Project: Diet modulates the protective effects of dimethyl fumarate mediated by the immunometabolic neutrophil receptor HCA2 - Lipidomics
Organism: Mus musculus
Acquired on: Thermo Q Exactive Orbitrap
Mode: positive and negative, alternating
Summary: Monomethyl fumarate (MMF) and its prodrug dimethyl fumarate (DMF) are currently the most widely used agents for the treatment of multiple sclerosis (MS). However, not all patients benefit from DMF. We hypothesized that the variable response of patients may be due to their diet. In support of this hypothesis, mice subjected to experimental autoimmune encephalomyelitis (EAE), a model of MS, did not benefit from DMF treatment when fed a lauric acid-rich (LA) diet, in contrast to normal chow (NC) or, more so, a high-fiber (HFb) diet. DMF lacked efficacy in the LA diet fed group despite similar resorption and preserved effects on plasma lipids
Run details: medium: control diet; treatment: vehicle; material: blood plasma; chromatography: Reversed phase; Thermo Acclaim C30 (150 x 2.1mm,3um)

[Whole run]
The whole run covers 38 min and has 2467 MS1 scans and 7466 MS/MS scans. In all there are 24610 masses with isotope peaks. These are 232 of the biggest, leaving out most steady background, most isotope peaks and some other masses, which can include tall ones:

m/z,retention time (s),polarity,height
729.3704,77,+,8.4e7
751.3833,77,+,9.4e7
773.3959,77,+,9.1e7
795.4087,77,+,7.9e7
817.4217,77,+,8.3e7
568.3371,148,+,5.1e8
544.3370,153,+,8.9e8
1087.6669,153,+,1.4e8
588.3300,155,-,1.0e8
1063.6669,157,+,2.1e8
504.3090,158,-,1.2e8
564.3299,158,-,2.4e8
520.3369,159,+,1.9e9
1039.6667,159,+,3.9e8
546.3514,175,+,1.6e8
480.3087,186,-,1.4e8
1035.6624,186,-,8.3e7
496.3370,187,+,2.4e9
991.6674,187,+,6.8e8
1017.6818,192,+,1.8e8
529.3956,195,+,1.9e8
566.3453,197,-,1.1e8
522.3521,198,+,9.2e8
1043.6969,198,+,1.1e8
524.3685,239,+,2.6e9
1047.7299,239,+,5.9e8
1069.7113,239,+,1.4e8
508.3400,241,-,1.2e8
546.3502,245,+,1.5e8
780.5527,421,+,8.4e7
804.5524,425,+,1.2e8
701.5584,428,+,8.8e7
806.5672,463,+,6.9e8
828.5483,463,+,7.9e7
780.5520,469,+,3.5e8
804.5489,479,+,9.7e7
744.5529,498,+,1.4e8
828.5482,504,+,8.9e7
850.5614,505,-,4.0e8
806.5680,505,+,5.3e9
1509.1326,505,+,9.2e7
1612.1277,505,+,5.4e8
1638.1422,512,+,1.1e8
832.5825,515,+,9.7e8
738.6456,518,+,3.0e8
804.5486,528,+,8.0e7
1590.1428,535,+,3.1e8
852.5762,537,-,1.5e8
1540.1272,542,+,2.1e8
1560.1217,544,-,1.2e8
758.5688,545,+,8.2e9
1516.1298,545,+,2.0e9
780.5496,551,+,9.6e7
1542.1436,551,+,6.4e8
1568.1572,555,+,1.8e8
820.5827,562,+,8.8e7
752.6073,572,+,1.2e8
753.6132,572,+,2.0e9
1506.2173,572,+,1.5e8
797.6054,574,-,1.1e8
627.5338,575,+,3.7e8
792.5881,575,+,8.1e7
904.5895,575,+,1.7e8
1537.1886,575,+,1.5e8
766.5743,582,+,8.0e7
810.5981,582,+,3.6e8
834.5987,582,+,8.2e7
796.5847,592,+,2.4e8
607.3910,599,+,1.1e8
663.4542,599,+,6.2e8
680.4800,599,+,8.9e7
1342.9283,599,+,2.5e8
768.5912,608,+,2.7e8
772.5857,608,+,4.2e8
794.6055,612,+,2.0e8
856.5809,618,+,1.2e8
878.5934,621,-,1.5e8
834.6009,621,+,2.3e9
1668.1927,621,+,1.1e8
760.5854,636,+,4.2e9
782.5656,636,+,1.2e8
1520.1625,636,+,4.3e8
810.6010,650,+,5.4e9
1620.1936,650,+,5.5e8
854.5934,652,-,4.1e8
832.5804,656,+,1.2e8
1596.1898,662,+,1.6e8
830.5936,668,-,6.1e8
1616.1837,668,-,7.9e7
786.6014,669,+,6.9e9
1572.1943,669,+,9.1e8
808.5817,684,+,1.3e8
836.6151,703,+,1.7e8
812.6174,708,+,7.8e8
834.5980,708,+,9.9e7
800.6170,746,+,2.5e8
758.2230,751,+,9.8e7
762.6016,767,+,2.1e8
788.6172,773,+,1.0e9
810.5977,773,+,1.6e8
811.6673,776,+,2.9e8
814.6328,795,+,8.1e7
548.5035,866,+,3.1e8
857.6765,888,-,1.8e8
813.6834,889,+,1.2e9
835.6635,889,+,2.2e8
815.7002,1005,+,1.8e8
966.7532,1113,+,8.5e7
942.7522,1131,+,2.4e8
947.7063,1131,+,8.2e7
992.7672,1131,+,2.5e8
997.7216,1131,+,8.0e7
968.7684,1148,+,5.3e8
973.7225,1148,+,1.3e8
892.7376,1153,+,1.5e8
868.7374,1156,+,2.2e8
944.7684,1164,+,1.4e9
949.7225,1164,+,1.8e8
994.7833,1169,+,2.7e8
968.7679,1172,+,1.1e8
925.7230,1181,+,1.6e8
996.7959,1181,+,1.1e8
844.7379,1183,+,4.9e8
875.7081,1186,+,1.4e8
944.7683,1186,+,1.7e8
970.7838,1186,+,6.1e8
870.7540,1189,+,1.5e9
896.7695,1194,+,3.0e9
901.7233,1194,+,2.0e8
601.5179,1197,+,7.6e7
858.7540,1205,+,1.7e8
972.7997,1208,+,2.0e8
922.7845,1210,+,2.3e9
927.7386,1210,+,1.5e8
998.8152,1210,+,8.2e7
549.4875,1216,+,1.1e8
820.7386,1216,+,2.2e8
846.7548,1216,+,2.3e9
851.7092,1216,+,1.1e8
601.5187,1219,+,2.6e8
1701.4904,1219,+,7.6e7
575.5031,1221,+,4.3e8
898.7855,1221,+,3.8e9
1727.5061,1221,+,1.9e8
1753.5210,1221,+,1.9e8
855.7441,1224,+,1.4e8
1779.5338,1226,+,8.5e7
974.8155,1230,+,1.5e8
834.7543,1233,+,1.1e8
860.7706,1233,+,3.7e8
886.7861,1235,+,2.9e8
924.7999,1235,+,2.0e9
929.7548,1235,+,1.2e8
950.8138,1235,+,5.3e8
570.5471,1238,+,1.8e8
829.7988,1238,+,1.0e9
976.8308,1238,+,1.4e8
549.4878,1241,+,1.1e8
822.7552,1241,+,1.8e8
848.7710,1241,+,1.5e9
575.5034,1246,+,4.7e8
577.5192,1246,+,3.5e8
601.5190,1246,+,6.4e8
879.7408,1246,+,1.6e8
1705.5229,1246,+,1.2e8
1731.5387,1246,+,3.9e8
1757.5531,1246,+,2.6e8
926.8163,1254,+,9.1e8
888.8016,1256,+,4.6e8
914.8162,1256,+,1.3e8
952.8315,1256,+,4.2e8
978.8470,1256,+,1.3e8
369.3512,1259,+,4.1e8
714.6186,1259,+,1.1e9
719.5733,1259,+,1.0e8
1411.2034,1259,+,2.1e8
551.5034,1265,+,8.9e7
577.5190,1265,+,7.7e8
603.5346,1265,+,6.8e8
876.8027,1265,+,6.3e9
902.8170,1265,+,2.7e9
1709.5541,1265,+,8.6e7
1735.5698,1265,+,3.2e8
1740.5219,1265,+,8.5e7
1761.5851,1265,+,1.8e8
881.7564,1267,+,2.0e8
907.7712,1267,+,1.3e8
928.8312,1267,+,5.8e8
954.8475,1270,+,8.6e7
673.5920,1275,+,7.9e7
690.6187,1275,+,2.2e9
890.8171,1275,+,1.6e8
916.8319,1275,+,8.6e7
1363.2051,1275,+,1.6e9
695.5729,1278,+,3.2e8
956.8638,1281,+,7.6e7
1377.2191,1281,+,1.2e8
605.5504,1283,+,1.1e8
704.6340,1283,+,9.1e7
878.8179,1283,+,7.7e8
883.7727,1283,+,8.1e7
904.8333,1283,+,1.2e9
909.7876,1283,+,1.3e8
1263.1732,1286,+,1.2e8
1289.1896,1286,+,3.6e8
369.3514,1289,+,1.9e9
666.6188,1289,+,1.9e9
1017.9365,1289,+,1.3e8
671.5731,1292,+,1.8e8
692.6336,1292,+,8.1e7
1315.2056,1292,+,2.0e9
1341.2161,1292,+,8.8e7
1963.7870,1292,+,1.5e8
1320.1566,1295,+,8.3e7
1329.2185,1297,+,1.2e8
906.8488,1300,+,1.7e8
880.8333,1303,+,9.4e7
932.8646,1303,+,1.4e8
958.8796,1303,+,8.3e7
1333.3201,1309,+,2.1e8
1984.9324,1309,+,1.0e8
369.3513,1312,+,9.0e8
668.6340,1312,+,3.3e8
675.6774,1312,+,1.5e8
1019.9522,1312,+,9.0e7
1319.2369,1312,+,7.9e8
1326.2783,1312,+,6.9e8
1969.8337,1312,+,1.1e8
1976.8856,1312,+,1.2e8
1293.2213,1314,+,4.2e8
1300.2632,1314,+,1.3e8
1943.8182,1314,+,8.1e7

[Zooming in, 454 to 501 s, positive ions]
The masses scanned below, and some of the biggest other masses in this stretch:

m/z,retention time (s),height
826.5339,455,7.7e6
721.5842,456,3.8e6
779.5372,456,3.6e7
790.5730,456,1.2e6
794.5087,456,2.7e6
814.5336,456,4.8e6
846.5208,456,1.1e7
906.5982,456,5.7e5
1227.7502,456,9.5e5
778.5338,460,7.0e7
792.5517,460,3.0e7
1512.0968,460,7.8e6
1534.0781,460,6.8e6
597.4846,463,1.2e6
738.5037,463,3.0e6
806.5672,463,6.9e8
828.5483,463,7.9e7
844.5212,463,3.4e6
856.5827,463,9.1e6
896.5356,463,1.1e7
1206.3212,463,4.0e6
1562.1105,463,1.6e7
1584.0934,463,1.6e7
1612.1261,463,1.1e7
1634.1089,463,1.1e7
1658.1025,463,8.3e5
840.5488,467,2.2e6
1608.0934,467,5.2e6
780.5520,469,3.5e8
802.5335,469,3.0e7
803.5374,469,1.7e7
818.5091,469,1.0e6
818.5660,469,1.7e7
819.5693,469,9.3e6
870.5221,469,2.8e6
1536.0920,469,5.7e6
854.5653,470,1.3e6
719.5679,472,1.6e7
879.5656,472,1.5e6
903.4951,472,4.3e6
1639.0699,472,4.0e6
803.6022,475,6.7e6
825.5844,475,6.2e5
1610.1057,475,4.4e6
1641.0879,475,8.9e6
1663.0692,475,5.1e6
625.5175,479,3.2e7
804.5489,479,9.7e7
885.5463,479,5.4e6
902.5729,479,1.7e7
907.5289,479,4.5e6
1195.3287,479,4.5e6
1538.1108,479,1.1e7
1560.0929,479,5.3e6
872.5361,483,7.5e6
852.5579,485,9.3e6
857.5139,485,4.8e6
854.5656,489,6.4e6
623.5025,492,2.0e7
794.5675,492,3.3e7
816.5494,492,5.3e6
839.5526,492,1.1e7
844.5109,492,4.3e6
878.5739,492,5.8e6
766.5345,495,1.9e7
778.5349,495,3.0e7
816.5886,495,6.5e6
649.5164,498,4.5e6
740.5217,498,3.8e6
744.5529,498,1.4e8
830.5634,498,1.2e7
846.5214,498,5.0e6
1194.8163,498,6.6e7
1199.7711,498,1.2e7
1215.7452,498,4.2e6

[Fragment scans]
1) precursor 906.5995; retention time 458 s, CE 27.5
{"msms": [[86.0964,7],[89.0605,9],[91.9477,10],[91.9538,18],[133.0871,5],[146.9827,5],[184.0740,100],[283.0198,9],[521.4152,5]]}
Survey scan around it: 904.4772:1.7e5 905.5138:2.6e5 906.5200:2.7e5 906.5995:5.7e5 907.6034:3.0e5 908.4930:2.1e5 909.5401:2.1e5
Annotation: By mass alone: 89.0605 C4H9O2+, 86.0964 C5H12N+.

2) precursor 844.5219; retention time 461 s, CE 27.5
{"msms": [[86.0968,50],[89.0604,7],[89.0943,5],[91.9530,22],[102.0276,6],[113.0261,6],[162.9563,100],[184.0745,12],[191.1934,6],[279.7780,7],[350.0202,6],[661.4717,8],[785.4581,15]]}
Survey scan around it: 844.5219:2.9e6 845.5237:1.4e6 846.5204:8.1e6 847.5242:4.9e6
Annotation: A weak lead: PC 38:6, C46H80NO8P, [M+K]+. Another ion of the same compound would help confirm this. (p = 0.61).
Peak formulas, by exact mass:
86.0968 = C5H12N+
162.9563 = C2H5KO4P+
785.4581 = C43H71KO8P+ (C3H9N lost)

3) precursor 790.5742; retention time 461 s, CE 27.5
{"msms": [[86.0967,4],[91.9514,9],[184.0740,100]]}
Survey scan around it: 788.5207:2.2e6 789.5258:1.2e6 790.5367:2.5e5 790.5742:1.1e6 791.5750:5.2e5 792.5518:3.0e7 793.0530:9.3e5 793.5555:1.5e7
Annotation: Probably PC O-38:7, C46H80NO7P, as [M+H]+. (p = 0.88).
Peak formulas, by exact mass:
86.0967 = C5H12N+
184.0740 = C5H15NO4P+

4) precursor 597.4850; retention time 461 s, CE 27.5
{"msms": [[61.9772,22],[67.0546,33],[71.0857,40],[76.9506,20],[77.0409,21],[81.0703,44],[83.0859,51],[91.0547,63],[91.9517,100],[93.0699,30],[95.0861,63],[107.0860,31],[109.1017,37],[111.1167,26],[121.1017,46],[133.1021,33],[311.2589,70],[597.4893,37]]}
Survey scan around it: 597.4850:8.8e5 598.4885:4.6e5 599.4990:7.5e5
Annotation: By mass alone: 133.1021 C10H13+, 121.1017 C9H13+, 111.1167 C8H15+, 109.1017 C8H13+, 107.0860 C8H11+, 95.0861 C7H11+, 93.0699 C7H9+, 91.0547 C7H7+, 83.0859 C6H11+, 81.0703 C6H9+, 71.0857 C5H11+, 67.0546 C5H7+. Possible markers: 91.0547 (benzyl or tropylium).

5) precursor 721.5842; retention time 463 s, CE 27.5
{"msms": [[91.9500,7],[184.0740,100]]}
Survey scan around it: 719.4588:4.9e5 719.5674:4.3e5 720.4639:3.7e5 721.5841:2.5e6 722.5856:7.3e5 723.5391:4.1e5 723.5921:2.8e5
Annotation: Probably SM 34:0;O3, C39H81N2O7P, as [M+H]+. This scan alone may not settle the call. (p = 0.78).
Peak formulas, by exact mass:
184.0740 = C5H15NO4P+

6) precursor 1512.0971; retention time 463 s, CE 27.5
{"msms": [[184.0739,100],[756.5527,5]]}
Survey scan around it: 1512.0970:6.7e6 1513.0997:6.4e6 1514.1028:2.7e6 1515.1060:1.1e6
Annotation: Probably PC 34:3, C42H78NO8P, as [2M+H]+. Another ion of the same compound would help confirm this. (p = 0.88).
Peak formulas, by exact mass:
184.0739 = C5H15NO4P+

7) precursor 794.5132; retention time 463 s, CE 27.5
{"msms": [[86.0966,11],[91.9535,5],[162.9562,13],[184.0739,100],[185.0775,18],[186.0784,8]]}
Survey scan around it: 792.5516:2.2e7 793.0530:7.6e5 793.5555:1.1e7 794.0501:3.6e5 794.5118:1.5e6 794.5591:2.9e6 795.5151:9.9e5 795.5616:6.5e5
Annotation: Elutes with scan 6, and together they fit one molecule, C42H78NO8P, as [2M+H]+ there and [M+K]+ here. A weak lead: PC 34:3, C42H78NO8P, [M+K]+. Another ion of the same compound would help confirm this. (p = 0.66) The spectrum may be mixed.
Peak formulas, by exact mass:
86.0966 = C5H12N+
162.9562 = C2H5KO4P+

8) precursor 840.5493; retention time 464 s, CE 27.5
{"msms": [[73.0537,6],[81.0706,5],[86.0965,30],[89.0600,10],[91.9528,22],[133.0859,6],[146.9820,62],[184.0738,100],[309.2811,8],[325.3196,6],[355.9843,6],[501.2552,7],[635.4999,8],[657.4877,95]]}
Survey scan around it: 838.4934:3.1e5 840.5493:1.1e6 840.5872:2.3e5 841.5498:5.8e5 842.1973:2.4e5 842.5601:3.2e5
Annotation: Tentative composition C47H80NNaO8P+. (p = 0.77). Likely class: Glycerophospholipids.
Peak formulas, by exact mass:
81.0706 = C6H9+
86.0965 = C5H12N+
146.9820 = C2H5NaO4P+
309.2811 = C20H37O2+

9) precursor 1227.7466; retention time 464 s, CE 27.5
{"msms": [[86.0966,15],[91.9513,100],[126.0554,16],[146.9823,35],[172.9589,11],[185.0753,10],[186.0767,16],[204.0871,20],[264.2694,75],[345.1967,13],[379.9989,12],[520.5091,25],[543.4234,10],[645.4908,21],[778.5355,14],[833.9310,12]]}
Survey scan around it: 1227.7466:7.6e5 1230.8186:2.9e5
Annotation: Ion formula C60H111N2O23+; adduct and structure open. This scan alone may not settle the call. Some main peaks are unassigned, so the spectrum may be mixed.

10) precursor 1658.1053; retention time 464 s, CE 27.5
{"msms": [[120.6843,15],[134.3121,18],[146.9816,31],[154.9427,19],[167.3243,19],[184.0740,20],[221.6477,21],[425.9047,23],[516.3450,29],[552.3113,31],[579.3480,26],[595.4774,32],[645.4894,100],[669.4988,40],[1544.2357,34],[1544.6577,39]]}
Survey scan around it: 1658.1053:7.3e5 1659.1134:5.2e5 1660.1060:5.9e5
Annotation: Tentative composition C94H160N2NaO16P2+. Another ion of the same compound would help confirm this. Some main peaks are unassigned, so the spectrum may be mixed.

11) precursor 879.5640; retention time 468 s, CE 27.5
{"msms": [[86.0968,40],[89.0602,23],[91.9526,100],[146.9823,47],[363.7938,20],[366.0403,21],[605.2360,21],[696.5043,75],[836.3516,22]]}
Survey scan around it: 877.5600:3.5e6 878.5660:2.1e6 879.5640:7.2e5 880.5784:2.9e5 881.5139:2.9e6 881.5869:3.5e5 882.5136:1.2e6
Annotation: Tentative composition C50H82NNaO8P+. The selected precursor is its M+1 isotope peak. (p = 0.66)

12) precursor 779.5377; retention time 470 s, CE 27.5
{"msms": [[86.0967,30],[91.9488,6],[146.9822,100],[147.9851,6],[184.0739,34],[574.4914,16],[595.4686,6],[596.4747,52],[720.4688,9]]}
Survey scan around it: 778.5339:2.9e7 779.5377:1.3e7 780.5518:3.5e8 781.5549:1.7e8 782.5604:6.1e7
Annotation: Probably PC 34:3, C42H78NO8P, as [M+Na]+. The selected precursor is its M+1 isotope peak. (p = 0.88)

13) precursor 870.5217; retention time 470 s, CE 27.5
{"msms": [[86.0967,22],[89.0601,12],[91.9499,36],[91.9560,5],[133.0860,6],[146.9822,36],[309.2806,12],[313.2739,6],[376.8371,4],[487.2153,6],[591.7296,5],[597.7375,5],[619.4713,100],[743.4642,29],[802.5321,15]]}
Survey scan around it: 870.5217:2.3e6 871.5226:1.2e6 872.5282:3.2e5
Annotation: By mass alone: 89.0601 C4H9O2+, 86.0967 C5H12N+. Possible markers: 86.0967 (leucine or isoleucine immonium).

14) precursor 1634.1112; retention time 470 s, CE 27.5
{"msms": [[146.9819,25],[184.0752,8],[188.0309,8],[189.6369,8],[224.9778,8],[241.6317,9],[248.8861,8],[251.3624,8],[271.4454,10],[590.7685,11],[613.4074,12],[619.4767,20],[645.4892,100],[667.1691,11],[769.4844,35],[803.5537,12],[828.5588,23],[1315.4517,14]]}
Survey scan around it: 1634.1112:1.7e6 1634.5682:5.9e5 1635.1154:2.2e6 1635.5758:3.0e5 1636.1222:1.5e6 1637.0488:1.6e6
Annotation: Comes out with scan 2, and together they fit one molecule, C46H80NO8P, as [M+K]+ there and [2M+Na]+ here. That would make the ion C92H160N2NaO16P2+.

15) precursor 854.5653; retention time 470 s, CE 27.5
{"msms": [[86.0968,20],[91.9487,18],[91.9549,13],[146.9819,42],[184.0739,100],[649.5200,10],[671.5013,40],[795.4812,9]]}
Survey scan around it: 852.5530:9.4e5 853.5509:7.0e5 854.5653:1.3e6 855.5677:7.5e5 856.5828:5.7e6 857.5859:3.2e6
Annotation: Tentative composition C48H82NNaO8P+. (p = 0.75).
Peak formulas, by exact mass:
86.0968 = C5H12N+
146.9819 = C2H5NaO4P+

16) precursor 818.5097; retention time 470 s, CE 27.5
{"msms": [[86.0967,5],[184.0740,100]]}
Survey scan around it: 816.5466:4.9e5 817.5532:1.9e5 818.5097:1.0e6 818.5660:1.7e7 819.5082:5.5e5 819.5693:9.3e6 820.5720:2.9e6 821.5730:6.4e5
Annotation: Lipid PC 36:5 (C44H78NO8P, [M+K]+); chains and positions are not fixed. Another ion of the same compound would help confirm this. (p = 0.90).
Peak formulas, by exact mass:
86.0967 = C5H12N+

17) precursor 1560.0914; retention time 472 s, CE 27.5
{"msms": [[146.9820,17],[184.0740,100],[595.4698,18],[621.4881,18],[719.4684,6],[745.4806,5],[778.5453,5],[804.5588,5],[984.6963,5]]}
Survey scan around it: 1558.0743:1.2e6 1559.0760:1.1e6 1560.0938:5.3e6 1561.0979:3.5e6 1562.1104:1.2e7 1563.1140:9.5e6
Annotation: Probably PC 36:5, C44H78NO8P, as [2M+H]+. Another ion of the same compound would help confirm this. (p = 0.86).
Peak formulas, by exact mass:
184.0740 = C5H15NO4P+

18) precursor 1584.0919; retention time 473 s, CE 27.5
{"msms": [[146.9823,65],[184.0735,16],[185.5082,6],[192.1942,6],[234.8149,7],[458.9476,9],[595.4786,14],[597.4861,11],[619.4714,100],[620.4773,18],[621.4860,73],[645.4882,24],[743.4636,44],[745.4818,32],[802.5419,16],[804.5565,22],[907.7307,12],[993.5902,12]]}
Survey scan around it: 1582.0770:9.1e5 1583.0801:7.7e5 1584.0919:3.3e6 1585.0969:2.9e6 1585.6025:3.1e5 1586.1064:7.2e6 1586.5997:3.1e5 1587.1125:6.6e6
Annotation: Ion formula C90H157N2O16P2+; adduct and structure open. Another ion of the same compound would help confirm this. Some main peaks are unassigned, so the spectrum may be mixed.

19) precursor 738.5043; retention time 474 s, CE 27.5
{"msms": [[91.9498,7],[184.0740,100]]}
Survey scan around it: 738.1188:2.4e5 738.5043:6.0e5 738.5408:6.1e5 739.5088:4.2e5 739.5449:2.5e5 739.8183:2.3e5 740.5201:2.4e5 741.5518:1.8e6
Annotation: Likely formula C41H72NO8P ([M+H]+, ion C41H73NO8P+). (p = 0.82) The spectrum may be mixed.
Peak formulas, by exact mass:
184.0740 = C5H15NO4P+

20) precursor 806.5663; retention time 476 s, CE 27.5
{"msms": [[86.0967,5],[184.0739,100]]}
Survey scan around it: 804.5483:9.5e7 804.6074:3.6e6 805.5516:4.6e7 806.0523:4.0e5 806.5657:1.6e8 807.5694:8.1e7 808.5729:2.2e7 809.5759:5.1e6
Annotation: This mass peaks at the same time as that of scan 2, and together they fit one molecule, C46H80NO8P, as [M+K]+ there and [M+H]+ here. Lipid PC 38:6 (C46H80NO8P, [M+H]+); chains and positions are not fixed. (p = 0.96).
Peak formulas, by exact mass:
86.0967 = C5H12N+
184.0739 = C5H15NO4P+

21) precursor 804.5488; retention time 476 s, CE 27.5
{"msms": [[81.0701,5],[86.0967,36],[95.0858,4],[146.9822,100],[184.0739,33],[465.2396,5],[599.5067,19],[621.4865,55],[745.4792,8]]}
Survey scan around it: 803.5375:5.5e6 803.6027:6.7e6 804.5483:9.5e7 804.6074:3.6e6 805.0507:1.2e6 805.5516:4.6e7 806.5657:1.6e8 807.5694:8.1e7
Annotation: Tentative composition C44H80NNaO8P+. (p = 0.62).
Peak formulas, by exact mass:
81.0701 = C6H9+
86.0967 = C5H12N+
95.0858 = C7H11+
146.9822 = C2H5NaO4P+
745.4792 = C41H71NaO8P+ (C3H9N lost)

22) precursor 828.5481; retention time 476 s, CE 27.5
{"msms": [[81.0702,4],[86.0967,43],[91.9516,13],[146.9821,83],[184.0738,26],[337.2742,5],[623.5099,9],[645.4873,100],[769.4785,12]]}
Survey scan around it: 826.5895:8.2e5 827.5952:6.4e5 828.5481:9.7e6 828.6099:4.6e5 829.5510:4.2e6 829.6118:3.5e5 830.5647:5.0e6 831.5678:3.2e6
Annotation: Elutes with scan 20, and together they fit one molecule, C46H80NO8P, as [M+H]+ there and [M+Na]+ here. So this ion is probably C46H80NNaO8P+.
Peak formulas, by exact mass:
81.0702 = C6H9+
86.0967 = C5H12N+
146.9821 = C2H5NaO4P+
769.4785 = C43H71NaO8P+ (C3H9N lost)

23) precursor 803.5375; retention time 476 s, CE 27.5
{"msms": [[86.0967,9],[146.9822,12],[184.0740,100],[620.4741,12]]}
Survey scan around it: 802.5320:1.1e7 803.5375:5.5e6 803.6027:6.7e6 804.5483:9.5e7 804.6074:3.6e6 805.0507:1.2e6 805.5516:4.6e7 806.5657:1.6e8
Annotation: Ion formula C44H78NNaO8P+; adduct and structure open. (p = 0.95) Likely class: Glycerophospholipids. The selected precursor is its M+1 isotope peak. The spectrum may be mixed.

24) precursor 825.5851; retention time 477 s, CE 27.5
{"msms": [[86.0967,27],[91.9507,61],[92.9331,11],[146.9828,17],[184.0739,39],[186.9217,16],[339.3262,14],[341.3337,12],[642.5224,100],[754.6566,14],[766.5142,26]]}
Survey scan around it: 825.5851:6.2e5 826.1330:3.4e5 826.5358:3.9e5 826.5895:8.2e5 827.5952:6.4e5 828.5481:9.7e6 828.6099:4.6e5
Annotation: Probably PC 38:5;O, C46H82NO9P, as [M+H]+. The selected precursor is its M+1 isotope peak. (p = 0.76)

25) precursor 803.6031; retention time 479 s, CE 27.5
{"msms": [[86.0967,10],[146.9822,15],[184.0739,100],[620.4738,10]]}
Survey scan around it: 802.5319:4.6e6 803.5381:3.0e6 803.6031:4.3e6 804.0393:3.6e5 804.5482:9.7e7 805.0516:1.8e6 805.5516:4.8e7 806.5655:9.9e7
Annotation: A weak lead: SM 42:7;O2, C47H83N2O6P, [M+H]+. (p = 0.61).
Peak formulas, by exact mass:
86.0967 = C5H12N+
184.0739 = C5H15NO4P+

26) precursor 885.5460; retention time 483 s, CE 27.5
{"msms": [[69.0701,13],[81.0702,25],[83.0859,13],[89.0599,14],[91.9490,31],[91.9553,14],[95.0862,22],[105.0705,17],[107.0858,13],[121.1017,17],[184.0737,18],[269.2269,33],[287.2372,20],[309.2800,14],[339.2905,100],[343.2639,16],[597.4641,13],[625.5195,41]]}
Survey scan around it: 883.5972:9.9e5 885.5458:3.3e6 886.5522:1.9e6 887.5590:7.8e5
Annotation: Probably PI 38:5, C47H81O13P, as [M+H]+. (p = 0.83).
Peak formulas, by exact mass:
69.0701 = C5H9+
81.0702 = C6H9+
83.0859 = C6H11+
95.0862 = C7H11+
105.0705 = C8H9+
107.0858 = C8H11+
121.1017 = C9H13+
269.2269 = C20H29+
287.2372 = C20H31O+
309.2800 = C20H37O2+
339.2905 = C21H39O3+
343.2639 = C23H35O2+
597.4641 = C35H66O5P+

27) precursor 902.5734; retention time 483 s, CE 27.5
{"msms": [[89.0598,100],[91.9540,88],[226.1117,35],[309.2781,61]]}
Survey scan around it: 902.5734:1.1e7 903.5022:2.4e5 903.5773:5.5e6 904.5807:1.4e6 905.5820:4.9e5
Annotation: Tentative composition C47H85NO13P+. Another ion of the same compound would help confirm this. (p = 0.78).
Peak formulas, by exact mass:
309.2781 = C20H37O2+

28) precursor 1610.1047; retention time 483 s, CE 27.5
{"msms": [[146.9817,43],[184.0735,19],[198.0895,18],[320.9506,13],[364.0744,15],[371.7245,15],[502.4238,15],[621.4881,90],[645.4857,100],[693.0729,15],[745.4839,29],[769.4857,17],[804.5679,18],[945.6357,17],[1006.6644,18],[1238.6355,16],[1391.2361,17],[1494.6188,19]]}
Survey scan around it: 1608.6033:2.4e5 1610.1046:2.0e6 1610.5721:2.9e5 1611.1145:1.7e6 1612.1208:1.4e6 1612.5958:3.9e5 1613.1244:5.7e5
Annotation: Tentative composition C90H160N2NaO16P2+. Another ion of the same compound would help confirm this. Some main peaks are unassigned, so the spectrum may be mixed.

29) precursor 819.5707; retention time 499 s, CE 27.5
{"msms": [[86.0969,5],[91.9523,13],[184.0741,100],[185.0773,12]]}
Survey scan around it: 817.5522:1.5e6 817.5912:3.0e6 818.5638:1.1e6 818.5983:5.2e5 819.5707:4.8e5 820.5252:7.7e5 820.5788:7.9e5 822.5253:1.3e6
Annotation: Tentative composition C47H81NO8P+.

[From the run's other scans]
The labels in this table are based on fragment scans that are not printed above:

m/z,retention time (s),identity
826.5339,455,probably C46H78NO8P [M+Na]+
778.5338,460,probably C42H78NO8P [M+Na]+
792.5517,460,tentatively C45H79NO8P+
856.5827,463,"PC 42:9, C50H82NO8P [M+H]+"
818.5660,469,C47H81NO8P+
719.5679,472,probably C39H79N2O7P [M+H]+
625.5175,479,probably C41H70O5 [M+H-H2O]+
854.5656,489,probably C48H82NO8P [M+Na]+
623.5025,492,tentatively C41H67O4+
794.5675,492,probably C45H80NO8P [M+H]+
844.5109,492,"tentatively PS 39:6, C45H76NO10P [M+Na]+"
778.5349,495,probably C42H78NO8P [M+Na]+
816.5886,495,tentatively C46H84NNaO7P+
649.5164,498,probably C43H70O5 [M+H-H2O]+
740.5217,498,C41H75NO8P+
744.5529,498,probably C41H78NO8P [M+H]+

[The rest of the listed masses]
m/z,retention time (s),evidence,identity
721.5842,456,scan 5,"likely SM 34:0;O3, C39H81N2O7P [M+H]+"
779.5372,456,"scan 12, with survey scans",probably an isotope peak of 778.5338
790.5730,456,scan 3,"likely PC O-38:7, C46H80NO7P [M+H]+"
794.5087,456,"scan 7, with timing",probably [M+K]+ of the molecule that gives 1512.0968 (likely PC 34:3)
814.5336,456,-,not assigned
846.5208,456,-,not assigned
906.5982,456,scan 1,not assigned
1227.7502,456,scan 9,probably C60H111N2O23+ (the spectrum may be mixed)
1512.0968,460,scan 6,"likely PC 34:3, C42H78NO8P [2M+H]+"
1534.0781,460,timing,probably [2M+Na]+ of the molecule that gives 1512.0968 (likely PC 34:3)
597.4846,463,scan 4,not assigned
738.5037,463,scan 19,probably C41H72NO8P [M+H]+ (the spectrum may be mixed)
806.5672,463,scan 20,"PC 38:6, C46H80NO8P [M+H]+"
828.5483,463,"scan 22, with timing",probably [M+Na]+ of the molecule that gives 806.5672 (PC 38:6)
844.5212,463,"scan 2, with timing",probably [M+K]+ of the molecule that gives 806.5672 (PC 38:6)
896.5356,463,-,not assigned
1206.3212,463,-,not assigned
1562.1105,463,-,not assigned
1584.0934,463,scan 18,probably C90H157N2O16P2+ (the spectrum may be mixed)
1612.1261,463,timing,probably [2M+H]+ of the molecule that gives 806.5672 (PC 38:6)
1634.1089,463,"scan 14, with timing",probably [2M+Na]+ of the molecule that gives 806.5672 (PC 38:6)
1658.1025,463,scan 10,tentatively C94H160N2NaO16P2+ (the spectrum may be mixed)
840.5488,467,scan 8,tentatively C47H80NNaO8P+
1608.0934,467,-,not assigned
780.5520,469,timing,probably [M+H]+ of the molecule that gives 818.5091 (likely PC 36:5)
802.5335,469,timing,probably [M+Na]+ of the molecule that gives 818.5091 (likely PC 36:5)
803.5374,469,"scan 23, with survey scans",probably an isotope peak of 802.5335
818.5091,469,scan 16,"likely PC 36:5, C44H78NO8P [M+K]+"
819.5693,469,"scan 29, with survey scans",probably an isotope peak of 818.5660
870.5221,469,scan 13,not assigned
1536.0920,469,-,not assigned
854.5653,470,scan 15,tentatively C48H82NNaO8P+
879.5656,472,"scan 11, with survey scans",probably an isotope peak of 876.5568
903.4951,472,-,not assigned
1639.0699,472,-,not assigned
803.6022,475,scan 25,"tentatively SM 42:7;O2, C47H83N2O6P [M+H]+"
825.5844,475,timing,probably [M+Na]+ of the molecule that gives 803.6022 (tentatively SM 42:7;O2)
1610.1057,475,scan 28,tentatively C90H160N2NaO16P2+ (the spectrum may be mixed)
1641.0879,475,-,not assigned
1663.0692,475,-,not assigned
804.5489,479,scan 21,tentatively C44H80NNaO8P+
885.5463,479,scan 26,"likely PI 38:5, C47H81O13P [M+H]+"
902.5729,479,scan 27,tentatively C47H85NO13P+
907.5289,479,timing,probably [M+Na]+ of the molecule that gives 885.5463 (likely PI 38:5)
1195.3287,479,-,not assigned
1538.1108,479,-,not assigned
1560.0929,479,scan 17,"likely PC 36:5, C44H78NO8P [2M+H]+"
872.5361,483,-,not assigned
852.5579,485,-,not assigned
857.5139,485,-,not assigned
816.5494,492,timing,probably [M+Na]+ of the molecule that gives 794.5675 (C45H80NO8P)
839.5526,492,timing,probably [M+NH4]+ of the molecule that gives 844.5109 (tentatively PS 39:6)
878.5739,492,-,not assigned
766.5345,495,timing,probably [M+Na]+ of the molecule that gives 744.5529 (C41H78NO8P)
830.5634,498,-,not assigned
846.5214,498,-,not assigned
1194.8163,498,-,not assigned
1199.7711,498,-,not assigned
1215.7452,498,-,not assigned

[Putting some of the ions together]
- At 460 s, 3 masses probably come from one molecule, likely PC 34:3 (C42H78NO8P): 1512.0968 [2M+H]+, 794.5087 [M+K]+ and 1534.0781 [2M+Na]+.
- At 463 s, 5 masses probably come from one molecule, PC 38:6 (C46H80NO8P): 806.5672 [M+H]+, 828.5483 [M+Na]+, 844.5212 [M+K]+, 1612.1261 [2M+H]+ and 1634.1089 [2M+Na]+.
- At 469 s, 3 masses probably come from one molecule, likely PC 36:5 (C44H78NO8P): 818.5091 [M+K]+, 780.5520 [M+H]+ and 802.5335 [M+Na]+.
- At 475 s, 2 masses probably come from one molecule, tentatively SM 42:7;O2 (C47H83N2O6P): 803.6022 [M+H]+ and 825.5844 [M+Na]+.
- At 479 s, 2 masses probably come from one molecule, likely PI 38:5 (C47H81O13P): 885.5463 [M+H]+ and 907.5289 [M+Na]+.
- At 492 s, 2 masses probably come from one molecule, tentatively PS 39:6 (C45H76NO10P): 844.5109 [M+Na]+ and 839.5526 [M+NH4]+.
- At 492 s, 2 masses probably come from one molecule, C45H80NO8P: 794.5675 [M+H]+ and 816.5494 [M+Na]+.
- At 498 s, 2 masses probably come from one molecule, C41H78NO8P: 744.5529 [M+H]+ and 766.5345 [M+Na]+.